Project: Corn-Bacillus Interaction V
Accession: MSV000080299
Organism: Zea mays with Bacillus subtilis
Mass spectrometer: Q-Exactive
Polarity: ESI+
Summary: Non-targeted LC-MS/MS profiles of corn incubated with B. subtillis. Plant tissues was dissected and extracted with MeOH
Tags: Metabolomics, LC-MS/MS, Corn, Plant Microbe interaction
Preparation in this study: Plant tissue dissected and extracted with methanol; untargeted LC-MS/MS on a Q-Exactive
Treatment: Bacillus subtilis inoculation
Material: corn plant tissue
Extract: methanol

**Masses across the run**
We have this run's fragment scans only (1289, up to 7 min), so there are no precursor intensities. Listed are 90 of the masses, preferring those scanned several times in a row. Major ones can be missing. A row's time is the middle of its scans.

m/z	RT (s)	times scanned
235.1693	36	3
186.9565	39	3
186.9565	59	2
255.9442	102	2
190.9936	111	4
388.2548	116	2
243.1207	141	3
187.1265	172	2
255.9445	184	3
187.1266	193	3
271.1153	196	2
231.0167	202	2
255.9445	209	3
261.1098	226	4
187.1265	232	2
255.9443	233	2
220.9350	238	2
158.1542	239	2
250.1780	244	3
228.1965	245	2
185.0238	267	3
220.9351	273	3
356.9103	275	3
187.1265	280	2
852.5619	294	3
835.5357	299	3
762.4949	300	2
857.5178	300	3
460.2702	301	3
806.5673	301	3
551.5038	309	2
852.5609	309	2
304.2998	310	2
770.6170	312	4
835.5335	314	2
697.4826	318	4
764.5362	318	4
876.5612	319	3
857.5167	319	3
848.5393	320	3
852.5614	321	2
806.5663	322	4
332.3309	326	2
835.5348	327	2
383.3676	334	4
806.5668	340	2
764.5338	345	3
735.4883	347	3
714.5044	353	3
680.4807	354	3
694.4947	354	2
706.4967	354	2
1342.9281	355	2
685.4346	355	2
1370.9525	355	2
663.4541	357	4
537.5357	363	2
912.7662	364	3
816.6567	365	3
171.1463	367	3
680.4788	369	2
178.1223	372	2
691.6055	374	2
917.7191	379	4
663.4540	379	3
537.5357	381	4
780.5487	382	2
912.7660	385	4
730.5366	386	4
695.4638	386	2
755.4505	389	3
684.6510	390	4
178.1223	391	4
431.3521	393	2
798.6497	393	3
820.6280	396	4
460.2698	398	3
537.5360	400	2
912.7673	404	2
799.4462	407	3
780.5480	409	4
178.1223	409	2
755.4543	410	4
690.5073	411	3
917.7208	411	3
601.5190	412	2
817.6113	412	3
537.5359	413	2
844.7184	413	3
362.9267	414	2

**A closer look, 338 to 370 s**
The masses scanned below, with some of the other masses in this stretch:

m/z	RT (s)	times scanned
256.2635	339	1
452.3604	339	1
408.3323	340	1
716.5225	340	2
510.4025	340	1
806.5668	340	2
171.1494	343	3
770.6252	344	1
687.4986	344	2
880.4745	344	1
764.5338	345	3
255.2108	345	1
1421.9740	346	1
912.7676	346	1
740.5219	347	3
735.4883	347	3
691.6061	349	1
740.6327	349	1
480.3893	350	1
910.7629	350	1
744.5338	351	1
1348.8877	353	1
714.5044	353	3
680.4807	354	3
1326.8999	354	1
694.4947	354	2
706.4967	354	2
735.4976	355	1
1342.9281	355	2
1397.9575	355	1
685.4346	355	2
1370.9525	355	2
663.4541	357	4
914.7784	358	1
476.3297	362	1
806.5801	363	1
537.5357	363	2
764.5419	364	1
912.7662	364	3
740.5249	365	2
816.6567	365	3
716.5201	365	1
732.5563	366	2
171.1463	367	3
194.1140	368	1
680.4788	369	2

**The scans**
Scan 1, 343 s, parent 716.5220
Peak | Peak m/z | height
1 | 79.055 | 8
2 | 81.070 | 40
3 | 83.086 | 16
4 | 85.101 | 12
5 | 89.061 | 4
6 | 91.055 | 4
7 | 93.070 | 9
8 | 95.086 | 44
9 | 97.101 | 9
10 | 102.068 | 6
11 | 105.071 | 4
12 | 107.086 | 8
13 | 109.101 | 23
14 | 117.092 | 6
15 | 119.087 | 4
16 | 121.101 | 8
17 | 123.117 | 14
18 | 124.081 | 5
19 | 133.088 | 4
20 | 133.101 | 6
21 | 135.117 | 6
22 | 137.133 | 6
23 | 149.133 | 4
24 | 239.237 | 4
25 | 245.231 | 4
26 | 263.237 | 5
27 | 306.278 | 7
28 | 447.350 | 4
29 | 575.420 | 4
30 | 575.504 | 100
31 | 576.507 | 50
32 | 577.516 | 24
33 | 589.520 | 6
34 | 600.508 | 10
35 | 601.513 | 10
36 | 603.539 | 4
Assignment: PE 34:2, C39H74NO8P, [M+H]+; phosphatidylethanolamine by its class-specific fragments.
Peak formulas, by exact mass: 79.055 C6H7+ | 81.070 C6H9+ | 83.086 C6H11+ | 85.101 C6H13+ | 93.070 C7H9+ | 95.086 C7H11+ | 97.101 C7H13+ | 107.086 C8H11+ | 109.101 C8H13+ | 121.101 C9H13+ | 123.117 C9H15+ | 133.101 C10H13+ | 135.117 C10H15+ | 137.133 C10H17+ | 149.133 C11H17+ | 239.237 C16H31O+ | 263.237 C18H31O+ | 306.278 C20H36NO+ | 447.350 C28H47O4+ | 575.504 C37H67O4+ | 577.516 C37H69O4+ | 589.520 C38H69O4+

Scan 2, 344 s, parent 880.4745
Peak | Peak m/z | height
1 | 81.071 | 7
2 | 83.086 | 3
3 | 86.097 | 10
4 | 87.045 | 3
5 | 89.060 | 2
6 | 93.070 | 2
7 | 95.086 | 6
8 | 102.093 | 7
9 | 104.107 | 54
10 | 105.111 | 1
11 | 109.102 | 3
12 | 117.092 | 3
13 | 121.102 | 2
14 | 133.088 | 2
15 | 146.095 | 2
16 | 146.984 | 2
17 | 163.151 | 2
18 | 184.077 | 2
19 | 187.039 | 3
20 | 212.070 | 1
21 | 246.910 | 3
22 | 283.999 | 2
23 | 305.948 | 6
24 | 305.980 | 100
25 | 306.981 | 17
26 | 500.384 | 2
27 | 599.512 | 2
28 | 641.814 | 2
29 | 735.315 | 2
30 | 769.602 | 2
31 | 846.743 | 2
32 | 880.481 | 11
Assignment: Low-mass fragments fit 104.107 C5H14NO+, 95.086 C7H11+, 86.097 C5H12N+, 81.071 C6H9+. Possible markers: 104.107 (choline).

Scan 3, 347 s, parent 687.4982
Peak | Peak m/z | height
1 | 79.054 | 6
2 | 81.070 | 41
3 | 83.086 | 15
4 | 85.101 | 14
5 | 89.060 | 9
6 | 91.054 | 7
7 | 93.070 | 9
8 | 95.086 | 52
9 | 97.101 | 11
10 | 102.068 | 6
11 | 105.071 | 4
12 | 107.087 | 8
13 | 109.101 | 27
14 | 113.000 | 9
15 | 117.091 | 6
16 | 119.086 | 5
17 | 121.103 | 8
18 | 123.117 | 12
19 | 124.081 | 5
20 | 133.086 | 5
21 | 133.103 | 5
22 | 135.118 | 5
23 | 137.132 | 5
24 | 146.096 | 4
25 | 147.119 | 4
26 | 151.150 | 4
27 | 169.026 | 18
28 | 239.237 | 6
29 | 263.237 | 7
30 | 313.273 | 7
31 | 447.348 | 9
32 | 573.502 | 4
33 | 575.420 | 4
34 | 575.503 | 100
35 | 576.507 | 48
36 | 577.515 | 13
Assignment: C38H72O8P+; most likely C38H71O8P as [M+H]+. No structure assigned. Estimated probability 0.97. Class: Glycerophospholipids.
Peak formulas, by exact mass: 79.054 C6H7+ | 81.070 C6H9+ | 83.086 C6H11+ | 85.101 C6H13+ | 91.054 C7H7+ | 93.070 C7H9+ | 95.086 C7H11+ | 97.101 C7H13+ | 109.101 C8H13+ | 113.000 CH6O4P+ | 117.091 C6H13O2+ | 119.086 C9H11+ | 123.117 C9H15+ | 137.132 C10H17+ | 169.026 C4H10O5P+ | 239.237 C16H31O+ | 263.237 C18H31O+ | 313.273 C19H37O3+ | 447.348 C28H47O4+ | 575.503 C37H67O4+

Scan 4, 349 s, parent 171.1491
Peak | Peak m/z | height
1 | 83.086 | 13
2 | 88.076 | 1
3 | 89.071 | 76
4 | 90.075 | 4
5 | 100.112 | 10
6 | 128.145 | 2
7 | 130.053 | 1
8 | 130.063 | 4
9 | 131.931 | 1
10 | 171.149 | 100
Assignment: C9H19N2O+; most likely C9H18N2O as [M+H]+. No structure assigned. Estimated probability 0.96.
Peak formulas, by exact mass: 83.086 C6H11+ | 89.071 C3H9N2O+ | 100.112 C6H14N+ | 171.149 C9H19N2O+ precursor
Ranked candidates for C9H18N2O [M+H]+: 0.23 1-Cyclohexyl-3-ethylurea, CCNC(=O)NC1CCCCC1 | 0.07 2-amino-N-cyclohexylpropanamide, CC(N)C(=O)NC1CCCCC1 | 0.70 other

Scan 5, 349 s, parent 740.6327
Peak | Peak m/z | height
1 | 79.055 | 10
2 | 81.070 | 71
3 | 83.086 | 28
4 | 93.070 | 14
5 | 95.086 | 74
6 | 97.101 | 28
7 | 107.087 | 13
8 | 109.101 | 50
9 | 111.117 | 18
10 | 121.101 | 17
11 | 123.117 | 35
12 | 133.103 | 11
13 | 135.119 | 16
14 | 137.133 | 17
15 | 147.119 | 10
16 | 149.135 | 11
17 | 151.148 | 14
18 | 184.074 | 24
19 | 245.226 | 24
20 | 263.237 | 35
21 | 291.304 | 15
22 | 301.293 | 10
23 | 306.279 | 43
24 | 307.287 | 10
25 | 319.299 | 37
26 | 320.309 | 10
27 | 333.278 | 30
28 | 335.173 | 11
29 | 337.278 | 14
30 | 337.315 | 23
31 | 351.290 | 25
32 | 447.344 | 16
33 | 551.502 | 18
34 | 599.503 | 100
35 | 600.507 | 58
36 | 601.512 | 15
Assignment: Low-mass fragments fit 151.148 C11H19+, 137.133 C10H17+, 123.117 C9H15+, 121.101 C9H13+, 111.117 C8H15+, 109.101 C8H13+, 97.101 C7H13+, 95.086 C7H11+, 93.070 C7H9+, 83.086 C6H11+, 81.070 C6H9+, 79.055 C6H7+.

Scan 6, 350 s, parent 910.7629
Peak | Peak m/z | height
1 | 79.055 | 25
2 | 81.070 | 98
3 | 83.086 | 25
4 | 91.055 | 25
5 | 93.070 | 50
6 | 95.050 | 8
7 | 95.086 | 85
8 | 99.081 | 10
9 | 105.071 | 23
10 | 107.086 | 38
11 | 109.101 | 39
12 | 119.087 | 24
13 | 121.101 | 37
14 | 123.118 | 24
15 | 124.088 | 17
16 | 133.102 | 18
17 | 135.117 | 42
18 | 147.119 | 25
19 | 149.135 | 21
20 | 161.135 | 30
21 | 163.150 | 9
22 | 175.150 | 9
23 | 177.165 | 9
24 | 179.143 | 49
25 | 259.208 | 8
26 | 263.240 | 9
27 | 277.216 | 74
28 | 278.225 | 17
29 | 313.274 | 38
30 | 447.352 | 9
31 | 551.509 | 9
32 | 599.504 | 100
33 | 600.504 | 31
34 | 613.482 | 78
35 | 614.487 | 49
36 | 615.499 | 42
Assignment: Low-mass fragments fit 135.117 C10H15+, 121.101 C9H13+, 109.101 C8H13+, 107.086 C8H11+, 99.081 C6H11O+, 95.086 C7H11+, 95.050 C6H7O+, 93.070 C7H9+, 91.055 C7H7+, 83.086 C6H11+, 81.070 C6H9+, 79.055 C6H7+. Possible markers: 91.055 (benzyl or tropylium).

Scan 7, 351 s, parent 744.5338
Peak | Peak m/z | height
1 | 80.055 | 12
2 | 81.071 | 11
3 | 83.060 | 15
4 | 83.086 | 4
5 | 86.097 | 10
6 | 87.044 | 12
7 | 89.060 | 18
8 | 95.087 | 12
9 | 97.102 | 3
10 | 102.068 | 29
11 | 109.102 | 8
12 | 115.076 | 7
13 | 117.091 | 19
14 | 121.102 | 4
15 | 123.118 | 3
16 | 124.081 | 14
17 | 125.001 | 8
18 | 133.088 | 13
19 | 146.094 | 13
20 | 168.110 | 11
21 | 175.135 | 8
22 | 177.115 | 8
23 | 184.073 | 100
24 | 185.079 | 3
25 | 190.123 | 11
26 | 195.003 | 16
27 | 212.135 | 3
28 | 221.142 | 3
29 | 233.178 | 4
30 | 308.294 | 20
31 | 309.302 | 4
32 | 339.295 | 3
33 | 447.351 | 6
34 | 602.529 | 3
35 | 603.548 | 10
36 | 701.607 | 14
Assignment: Low-mass fragments fit 115.076 C6H11O2+, 95.087 C7H11+, 89.060 C4H9O2+, 87.044 C4H7O2+, 83.060 C4H7N2+, 81.071 C6H9+. Possible markers: 89.060 (polyethylene glycol unit).

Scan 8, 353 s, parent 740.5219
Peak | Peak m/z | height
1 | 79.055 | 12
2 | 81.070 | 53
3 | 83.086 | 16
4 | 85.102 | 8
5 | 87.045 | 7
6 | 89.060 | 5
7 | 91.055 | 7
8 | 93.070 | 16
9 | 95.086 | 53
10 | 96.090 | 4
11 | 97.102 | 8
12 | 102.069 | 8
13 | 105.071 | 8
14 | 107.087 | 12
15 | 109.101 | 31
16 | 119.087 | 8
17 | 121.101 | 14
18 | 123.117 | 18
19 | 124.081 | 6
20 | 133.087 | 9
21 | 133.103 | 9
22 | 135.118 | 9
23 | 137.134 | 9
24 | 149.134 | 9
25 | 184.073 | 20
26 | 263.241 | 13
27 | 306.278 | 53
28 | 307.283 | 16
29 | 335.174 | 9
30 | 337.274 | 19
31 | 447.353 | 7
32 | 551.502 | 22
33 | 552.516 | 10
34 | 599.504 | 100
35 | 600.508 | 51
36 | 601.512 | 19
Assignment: The ion is C41H75NO8P+. Estimated probability 1.00.
Peak formulas, by exact mass: 79.055 C6H7+ | 81.070 C6H9+ | 83.086 C6H11+ | 85.102 C6H13+ | 87.045 C4H7O2+ | 91.055 C7H7+ | 93.070 C7H9+ | 95.086 C7H11+ | 97.102 C7H13+ | 109.101 C8H13+ | 121.101 C9H13+ | 123.117 C9H15+ | 184.073 C5H15NO4P+ | 306.278 C20H36NO+ | 337.274 C21H37O3+ | 551.502 C35H67O4+ | 552.516 C38H66NO+ | 599.504 C39H67O4+

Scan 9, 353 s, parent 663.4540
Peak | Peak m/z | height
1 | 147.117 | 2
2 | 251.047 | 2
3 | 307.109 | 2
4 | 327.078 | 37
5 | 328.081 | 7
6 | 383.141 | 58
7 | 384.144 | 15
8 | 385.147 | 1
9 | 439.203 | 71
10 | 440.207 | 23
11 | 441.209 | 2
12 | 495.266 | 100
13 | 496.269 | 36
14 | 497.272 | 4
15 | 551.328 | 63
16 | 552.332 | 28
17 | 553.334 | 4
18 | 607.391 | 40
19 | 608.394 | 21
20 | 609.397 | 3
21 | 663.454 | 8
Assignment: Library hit: Tris(2,4-di-tert-butylphenyl)phosphate; C42H63O4P; [M+H]+; CC(C)(C)c1ccc(OP(=O)(Oc2ccc(C(C)(C)C)cc2C(C)(C)C)Oc2ccc(C(C)(C)C)cc2C(C)(C)C)c(C(C)(C)C)c1.
Peak formulas, by exact mass: 327.078 C18H16O4P+ | 383.141 C22H24O4P+ | 439.203 C26H32O4P+ | 495.266 C30H40O4P+ | 551.328 C34H48O4P+ | 607.391 C38H56O4P+ | 663.454 C42H64O4P+ precursor

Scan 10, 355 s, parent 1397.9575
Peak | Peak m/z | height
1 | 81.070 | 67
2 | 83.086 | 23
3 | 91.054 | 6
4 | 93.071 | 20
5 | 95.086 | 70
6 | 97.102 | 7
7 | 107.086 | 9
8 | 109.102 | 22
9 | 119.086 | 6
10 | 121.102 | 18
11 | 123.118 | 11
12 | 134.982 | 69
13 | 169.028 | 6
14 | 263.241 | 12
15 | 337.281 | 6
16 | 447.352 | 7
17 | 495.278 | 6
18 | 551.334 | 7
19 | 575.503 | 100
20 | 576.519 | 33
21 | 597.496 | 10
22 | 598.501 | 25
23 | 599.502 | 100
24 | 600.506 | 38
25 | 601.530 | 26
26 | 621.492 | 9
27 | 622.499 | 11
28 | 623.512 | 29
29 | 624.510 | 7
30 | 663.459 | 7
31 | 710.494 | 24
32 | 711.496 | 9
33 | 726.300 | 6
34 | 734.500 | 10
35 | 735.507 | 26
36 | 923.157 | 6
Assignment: Low-mass fragments fit 123.118 C9H15+, 119.086 C9H11+, 109.102 C8H13+, 107.086 C8H11+, 95.086 C7H11+, 93.071 C7H9+, 91.054 C7H7+, 83.086 C6H11+, 81.070 C6H9+.

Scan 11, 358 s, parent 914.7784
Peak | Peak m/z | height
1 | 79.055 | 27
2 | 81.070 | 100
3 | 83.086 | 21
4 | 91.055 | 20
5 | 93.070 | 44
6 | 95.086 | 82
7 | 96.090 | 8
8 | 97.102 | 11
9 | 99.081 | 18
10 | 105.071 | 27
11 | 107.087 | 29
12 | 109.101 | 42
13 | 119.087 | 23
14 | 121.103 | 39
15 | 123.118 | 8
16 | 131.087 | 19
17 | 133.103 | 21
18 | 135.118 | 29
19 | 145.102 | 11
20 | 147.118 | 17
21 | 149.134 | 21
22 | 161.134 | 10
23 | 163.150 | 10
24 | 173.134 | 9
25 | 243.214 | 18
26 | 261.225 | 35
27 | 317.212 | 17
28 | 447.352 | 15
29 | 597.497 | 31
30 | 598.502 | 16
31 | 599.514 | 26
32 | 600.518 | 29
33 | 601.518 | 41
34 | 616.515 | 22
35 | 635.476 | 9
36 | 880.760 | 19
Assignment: Best ion formula, uncertain: C57H104NO7+. This ion alone may not settle the call. Estimated probability 0.84.
Peak formulas, by exact mass: 79.055 C6H7+ | 81.070 C6H9+ | 83.086 C6H11+ | 91.055 C7H7+ | 93.070 C7H9+ | 95.086 C7H11+ | 97.102 C7H13+ | 99.081 C6H11O+ | 109.101 C8H13+ | 317.212 C20H29O3+ | 447.352 C31H45NO+• | 598.502 C35H68NO6+ | 600.518 C35H70NO6+ | 601.518 C39H69O4+ | 616.515 C35H70NO7+

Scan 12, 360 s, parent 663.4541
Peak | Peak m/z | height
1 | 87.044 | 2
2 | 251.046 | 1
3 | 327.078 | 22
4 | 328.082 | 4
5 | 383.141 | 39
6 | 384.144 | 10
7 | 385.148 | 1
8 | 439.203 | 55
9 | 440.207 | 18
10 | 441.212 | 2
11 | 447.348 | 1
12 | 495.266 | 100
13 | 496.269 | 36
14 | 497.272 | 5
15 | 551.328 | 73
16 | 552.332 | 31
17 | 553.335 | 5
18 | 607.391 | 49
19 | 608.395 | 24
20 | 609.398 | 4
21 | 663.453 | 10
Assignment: [M+H]+, C42H63O4P, CC(C)(C)c1ccc(OP(=O)(Oc2ccc(C(C)(C)C)cc2C(C)(C)C)Oc2ccc(C(C)(C)C)cc2C(C)(C)C)c(C(C)(C)C)c1, Tris(2,4-di-tert-butylphenyl)phosphate [level 2]. Class: Organic acids and derivatives > Organic phosphoric acids and derivatives.
Peak formulas, by exact mass: 327.078 C18H16O4P+ | 383.141 C22H24O4P+ | 439.203 C26H32O4P+ | 495.266 C30H40O4P+ | 551.328 C34H48O4P+ | 607.391 C38H56O4P+ | 663.453 C42H64O4P+ precursor

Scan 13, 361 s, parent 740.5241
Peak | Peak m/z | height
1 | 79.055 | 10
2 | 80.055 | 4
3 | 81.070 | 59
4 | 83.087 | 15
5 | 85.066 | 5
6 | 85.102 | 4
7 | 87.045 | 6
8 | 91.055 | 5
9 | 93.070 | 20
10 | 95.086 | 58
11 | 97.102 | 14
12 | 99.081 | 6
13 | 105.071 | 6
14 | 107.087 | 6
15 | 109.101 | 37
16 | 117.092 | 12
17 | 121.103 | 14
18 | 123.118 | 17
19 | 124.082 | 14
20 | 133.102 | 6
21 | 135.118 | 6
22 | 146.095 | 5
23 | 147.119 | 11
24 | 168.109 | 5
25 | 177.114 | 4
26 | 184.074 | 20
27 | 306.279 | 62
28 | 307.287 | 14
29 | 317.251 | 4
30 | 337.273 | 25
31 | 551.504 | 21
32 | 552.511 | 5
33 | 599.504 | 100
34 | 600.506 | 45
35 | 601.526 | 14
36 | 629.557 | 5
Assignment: The ion is C41H75NO8P+. Estimated probability 0.99. Class: Glycerophospholipids.
Peak formulas, by exact mass: 79.055 C6H7+ | 81.070 C6H9+ | 83.087 C6H11+ | 85.066 C5H9O+ | 85.102 C6H13+ | 87.045 C4H7O2+ | 91.055 C7H7+ | 93.070 C7H9+ | 95.086 C7H11+ | 99.081 C6H11O+ | 105.071 C8H9+ | 107.087 C8H11+ | 109.101 C8H13+ | 184.074 C5H15NO4P+ | 306.279 C20H36NO+ | 337.273 C21H37O3+ | 551.504 C35H67O4+ | 599.504 C39H67O4+

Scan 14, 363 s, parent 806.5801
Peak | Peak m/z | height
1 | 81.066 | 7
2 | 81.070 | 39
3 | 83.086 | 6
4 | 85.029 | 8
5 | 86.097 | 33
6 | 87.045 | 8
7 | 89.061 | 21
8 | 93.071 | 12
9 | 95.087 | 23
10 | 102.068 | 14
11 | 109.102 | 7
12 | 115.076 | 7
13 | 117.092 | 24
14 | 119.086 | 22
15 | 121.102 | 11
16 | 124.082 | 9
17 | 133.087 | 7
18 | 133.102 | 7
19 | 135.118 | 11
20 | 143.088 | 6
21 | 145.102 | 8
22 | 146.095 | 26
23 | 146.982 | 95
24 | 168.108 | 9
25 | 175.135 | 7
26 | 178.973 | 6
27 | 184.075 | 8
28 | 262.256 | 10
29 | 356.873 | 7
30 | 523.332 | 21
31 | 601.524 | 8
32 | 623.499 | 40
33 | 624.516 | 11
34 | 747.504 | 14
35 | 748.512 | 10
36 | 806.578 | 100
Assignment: Precursor loses C3H9N to 747.504. Low-mass fragments fit 133.102 C10H13+, 119.086 C9H11+, 115.076 C6H11O2+, 109.102 C8H13+, 95.087 C7H11+, 93.071 C7H9+, 89.061 C4H9O2+, 87.045 C4H7O2+, 86.097 C5H12N+, 85.029 C4H5O2+, 83.086 C6H11+, 81.070 C6H9+. Possible markers: 89.061 (polyethylene glycol unit).

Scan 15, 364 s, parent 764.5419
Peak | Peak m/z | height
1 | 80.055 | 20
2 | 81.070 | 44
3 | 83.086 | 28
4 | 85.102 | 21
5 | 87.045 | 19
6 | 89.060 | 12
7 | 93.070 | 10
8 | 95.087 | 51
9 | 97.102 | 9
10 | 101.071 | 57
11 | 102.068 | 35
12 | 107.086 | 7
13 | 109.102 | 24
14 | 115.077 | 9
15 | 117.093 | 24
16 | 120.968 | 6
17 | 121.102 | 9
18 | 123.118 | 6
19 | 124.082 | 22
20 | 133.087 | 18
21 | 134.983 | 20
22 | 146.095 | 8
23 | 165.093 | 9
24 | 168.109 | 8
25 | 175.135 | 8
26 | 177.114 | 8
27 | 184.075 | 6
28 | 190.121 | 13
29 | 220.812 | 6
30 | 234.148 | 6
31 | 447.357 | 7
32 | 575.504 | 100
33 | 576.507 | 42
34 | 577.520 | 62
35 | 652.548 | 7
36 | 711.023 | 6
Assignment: Lipid: PG 34:2 (C40H75O10P, [M+NH4]+). Sum composition; the individual chains are not resolved.
Peak formulas, by exact mass: 81.070 C6H9+ | 83.086 C6H11+ | 87.045 C4H7O2+ | 93.070 C7H9+ | 97.102 C7H13+ | 107.086 C8H11+ | 120.968 C2H2O4P+ | 121.102 C9H13+ | 134.983 C3H4O4P+ | 234.148 C14H20NO2+ | 575.504 C37H67O4+ | 577.520 C37H69O4+ | 652.548 C39H74NO6+

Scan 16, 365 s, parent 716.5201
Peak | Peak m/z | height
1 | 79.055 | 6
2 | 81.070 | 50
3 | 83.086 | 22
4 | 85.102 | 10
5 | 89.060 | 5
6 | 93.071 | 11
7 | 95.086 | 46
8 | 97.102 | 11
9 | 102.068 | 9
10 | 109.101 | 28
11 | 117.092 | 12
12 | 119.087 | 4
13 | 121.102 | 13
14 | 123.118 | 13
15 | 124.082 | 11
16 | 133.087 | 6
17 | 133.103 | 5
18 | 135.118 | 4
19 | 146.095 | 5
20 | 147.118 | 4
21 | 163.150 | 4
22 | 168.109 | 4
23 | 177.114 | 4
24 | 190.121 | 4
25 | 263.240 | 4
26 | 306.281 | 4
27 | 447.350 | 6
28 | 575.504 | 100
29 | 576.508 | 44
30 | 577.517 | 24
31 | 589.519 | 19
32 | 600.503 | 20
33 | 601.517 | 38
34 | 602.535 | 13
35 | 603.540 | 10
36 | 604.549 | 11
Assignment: Lipid: PE 34:2 (C39H74NO8P, [M+H]+).
Peak formulas, by exact mass: 79.055 C6H7+ | 81.070 C6H9+ | 83.086 C6H11+ | 85.102 C6H13+ | 93.071 C7H9+ | 95.086 C7H11+ | 97.102 C7H13+ | 109.101 C8H13+ | 119.087 C9H11+ | 306.281 C20H36NO+ | 447.350 C28H47O4+ | 575.504 C37H67O4+ | 577.517 C37H69O4+ | 589.519 C38H69O4+

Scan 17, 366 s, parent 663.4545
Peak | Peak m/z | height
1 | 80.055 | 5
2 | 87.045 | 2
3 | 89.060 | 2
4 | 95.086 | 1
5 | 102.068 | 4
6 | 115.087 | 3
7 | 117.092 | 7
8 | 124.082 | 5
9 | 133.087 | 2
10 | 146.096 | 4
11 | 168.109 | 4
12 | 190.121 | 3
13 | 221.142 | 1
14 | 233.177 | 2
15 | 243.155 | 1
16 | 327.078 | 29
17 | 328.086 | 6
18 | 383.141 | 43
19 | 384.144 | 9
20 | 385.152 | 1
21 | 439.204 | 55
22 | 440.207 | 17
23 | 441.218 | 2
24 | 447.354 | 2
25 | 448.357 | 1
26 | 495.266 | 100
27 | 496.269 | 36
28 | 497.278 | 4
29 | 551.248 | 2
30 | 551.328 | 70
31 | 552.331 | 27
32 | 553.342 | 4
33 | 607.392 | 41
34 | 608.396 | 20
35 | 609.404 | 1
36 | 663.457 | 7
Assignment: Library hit: Tris(2,4-di-tert-butylphenyl)phosphate; C42H63O4P; [M+H]+; CC(C)(C)c1ccc(OP(=O)(Oc2ccc(C(C)(C)C)cc2C(C)(C)C)Oc2ccc(C(C)(C)C)cc2C(C)(C)C)c(C(C)(C)C)c1. (Organic acids and derivatives / Organic phosphoric acids and derivatives).
Peak formulas, by exact mass: 327.078 C18H16O4P+ | 383.141 C22H24O4P+ | 439.204 C26H32O4P+ | 495.266 C30H40O4P+ | 551.328 C34H48O4P+ | 607.392 C38H56O4P+ | 663.457 C42H64O4P+ precursor

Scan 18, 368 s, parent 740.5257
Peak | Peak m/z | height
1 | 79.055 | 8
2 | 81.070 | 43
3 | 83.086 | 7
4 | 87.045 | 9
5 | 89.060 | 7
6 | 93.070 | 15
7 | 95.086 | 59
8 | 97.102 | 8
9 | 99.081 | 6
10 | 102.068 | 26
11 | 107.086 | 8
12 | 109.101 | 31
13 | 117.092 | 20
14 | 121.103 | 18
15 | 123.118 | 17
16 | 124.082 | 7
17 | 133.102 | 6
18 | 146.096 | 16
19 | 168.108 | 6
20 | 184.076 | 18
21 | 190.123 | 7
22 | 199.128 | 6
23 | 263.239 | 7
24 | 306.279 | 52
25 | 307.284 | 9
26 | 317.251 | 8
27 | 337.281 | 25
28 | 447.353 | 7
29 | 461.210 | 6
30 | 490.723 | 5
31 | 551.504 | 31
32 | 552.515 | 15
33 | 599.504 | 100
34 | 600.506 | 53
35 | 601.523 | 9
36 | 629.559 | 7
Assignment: The ion is C41H75NO8P+. Estimated probability 1.00. Class: Glycerophospholipids.
Peak formulas, by exact mass: 79.055 C6H7+ | 81.070 C6H9+ | 83.086 C6H11+ | 87.045 C4H7O2+ | 93.070 C7H9+ | 95.086 C7H11+ | 97.102 C7H13+ | 99.081 C6H11O+ | 107.086 C8H11+ | 109.101 C8H13+ | 146.096 C10H12N+ | 184.076 C12H10NO+ | 190.123 C12H16NO+ | 306.279 C20H36NO+ | 551.504 C35H67O4+ | 552.515 C38H66NO+ | 599.504 C39H67O4+ | 601.523 C39H69O4+

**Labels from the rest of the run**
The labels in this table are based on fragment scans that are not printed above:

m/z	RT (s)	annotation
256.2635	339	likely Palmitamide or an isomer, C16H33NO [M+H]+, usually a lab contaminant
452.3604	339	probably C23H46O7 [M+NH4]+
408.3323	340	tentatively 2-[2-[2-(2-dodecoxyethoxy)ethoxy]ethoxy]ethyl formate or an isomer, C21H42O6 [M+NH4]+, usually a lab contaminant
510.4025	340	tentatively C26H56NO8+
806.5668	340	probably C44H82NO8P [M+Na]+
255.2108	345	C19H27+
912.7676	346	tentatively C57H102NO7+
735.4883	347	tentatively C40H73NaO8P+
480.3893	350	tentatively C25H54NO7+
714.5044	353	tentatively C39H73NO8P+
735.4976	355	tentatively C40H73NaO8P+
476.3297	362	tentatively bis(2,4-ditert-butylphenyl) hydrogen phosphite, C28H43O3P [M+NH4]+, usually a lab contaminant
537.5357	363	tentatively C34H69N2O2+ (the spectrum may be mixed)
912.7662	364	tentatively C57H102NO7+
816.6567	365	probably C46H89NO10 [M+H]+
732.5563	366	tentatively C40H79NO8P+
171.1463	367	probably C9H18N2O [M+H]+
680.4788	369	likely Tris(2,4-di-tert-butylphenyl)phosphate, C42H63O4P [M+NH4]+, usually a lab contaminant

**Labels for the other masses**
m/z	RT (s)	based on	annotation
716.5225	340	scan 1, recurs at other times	PE 34:2, C39H74NO8P [M+H]+ (perhaps background, or a peak's tail)
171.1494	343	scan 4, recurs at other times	probably C9H18N2O [M+H]+ (perhaps background, or a peak's tail)
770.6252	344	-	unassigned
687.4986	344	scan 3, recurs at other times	probably C38H71O8P [M+H]+ (perhaps background, or a peak's tail)
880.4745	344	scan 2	unassigned
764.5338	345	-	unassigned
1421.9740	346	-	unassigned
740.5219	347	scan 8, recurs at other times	C41H75NO8P+ (perhaps background, or a peak's tail)
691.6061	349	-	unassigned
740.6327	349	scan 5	unassigned
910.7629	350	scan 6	unassigned
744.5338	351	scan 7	unassigned
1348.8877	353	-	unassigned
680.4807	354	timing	probably [M+NH4]+ of the molecule that gives 663.4541 (putatively Tris(2,4-di-tert-butylphenyl)phosphate), usually a lab contaminant
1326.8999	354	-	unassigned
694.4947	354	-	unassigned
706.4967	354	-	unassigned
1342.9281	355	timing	probably [2M+NH4]+ of the molecule that gives 663.4541 (putatively Tris(2,4-di-tert-butylphenyl)phosphate), usually a lab contaminant
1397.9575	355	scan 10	unassigned
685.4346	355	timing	probably [M+Na]+ of the molecule that gives 663.4541 (putatively Tris(2,4-di-tert-butylphenyl)phosphate), usually a lab contaminant
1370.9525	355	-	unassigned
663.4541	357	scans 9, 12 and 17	putatively Tris(2,4-di-tert-butylphenyl)phosphate, C42H63O4P [M+H]+, usually a lab contaminant
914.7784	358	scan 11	tentatively C57H104NO7+
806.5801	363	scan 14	unassigned
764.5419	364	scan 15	PG 34:2 or its isomer BMP, C40H75O10P [M+NH4]+
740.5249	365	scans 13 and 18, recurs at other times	C41H75NO8P+ (perhaps background, or a peak's tail)
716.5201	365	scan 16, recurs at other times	PE 34:2, C39H74NO8P [M+H]+ (perhaps background, or a peak's tail)
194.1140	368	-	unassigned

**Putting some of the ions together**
- At 357 s, 4 masses probably come from one molecule, putatively Tris(2,4-di-tert-butylphenyl)phosphate (C42H63O4P), usually a lab contaminant: 663.4541 [M+H]+, 685.4346 [M+Na]+, 680.4807 [M+NH4]+ and 1342.9281 [2M+NH4]+.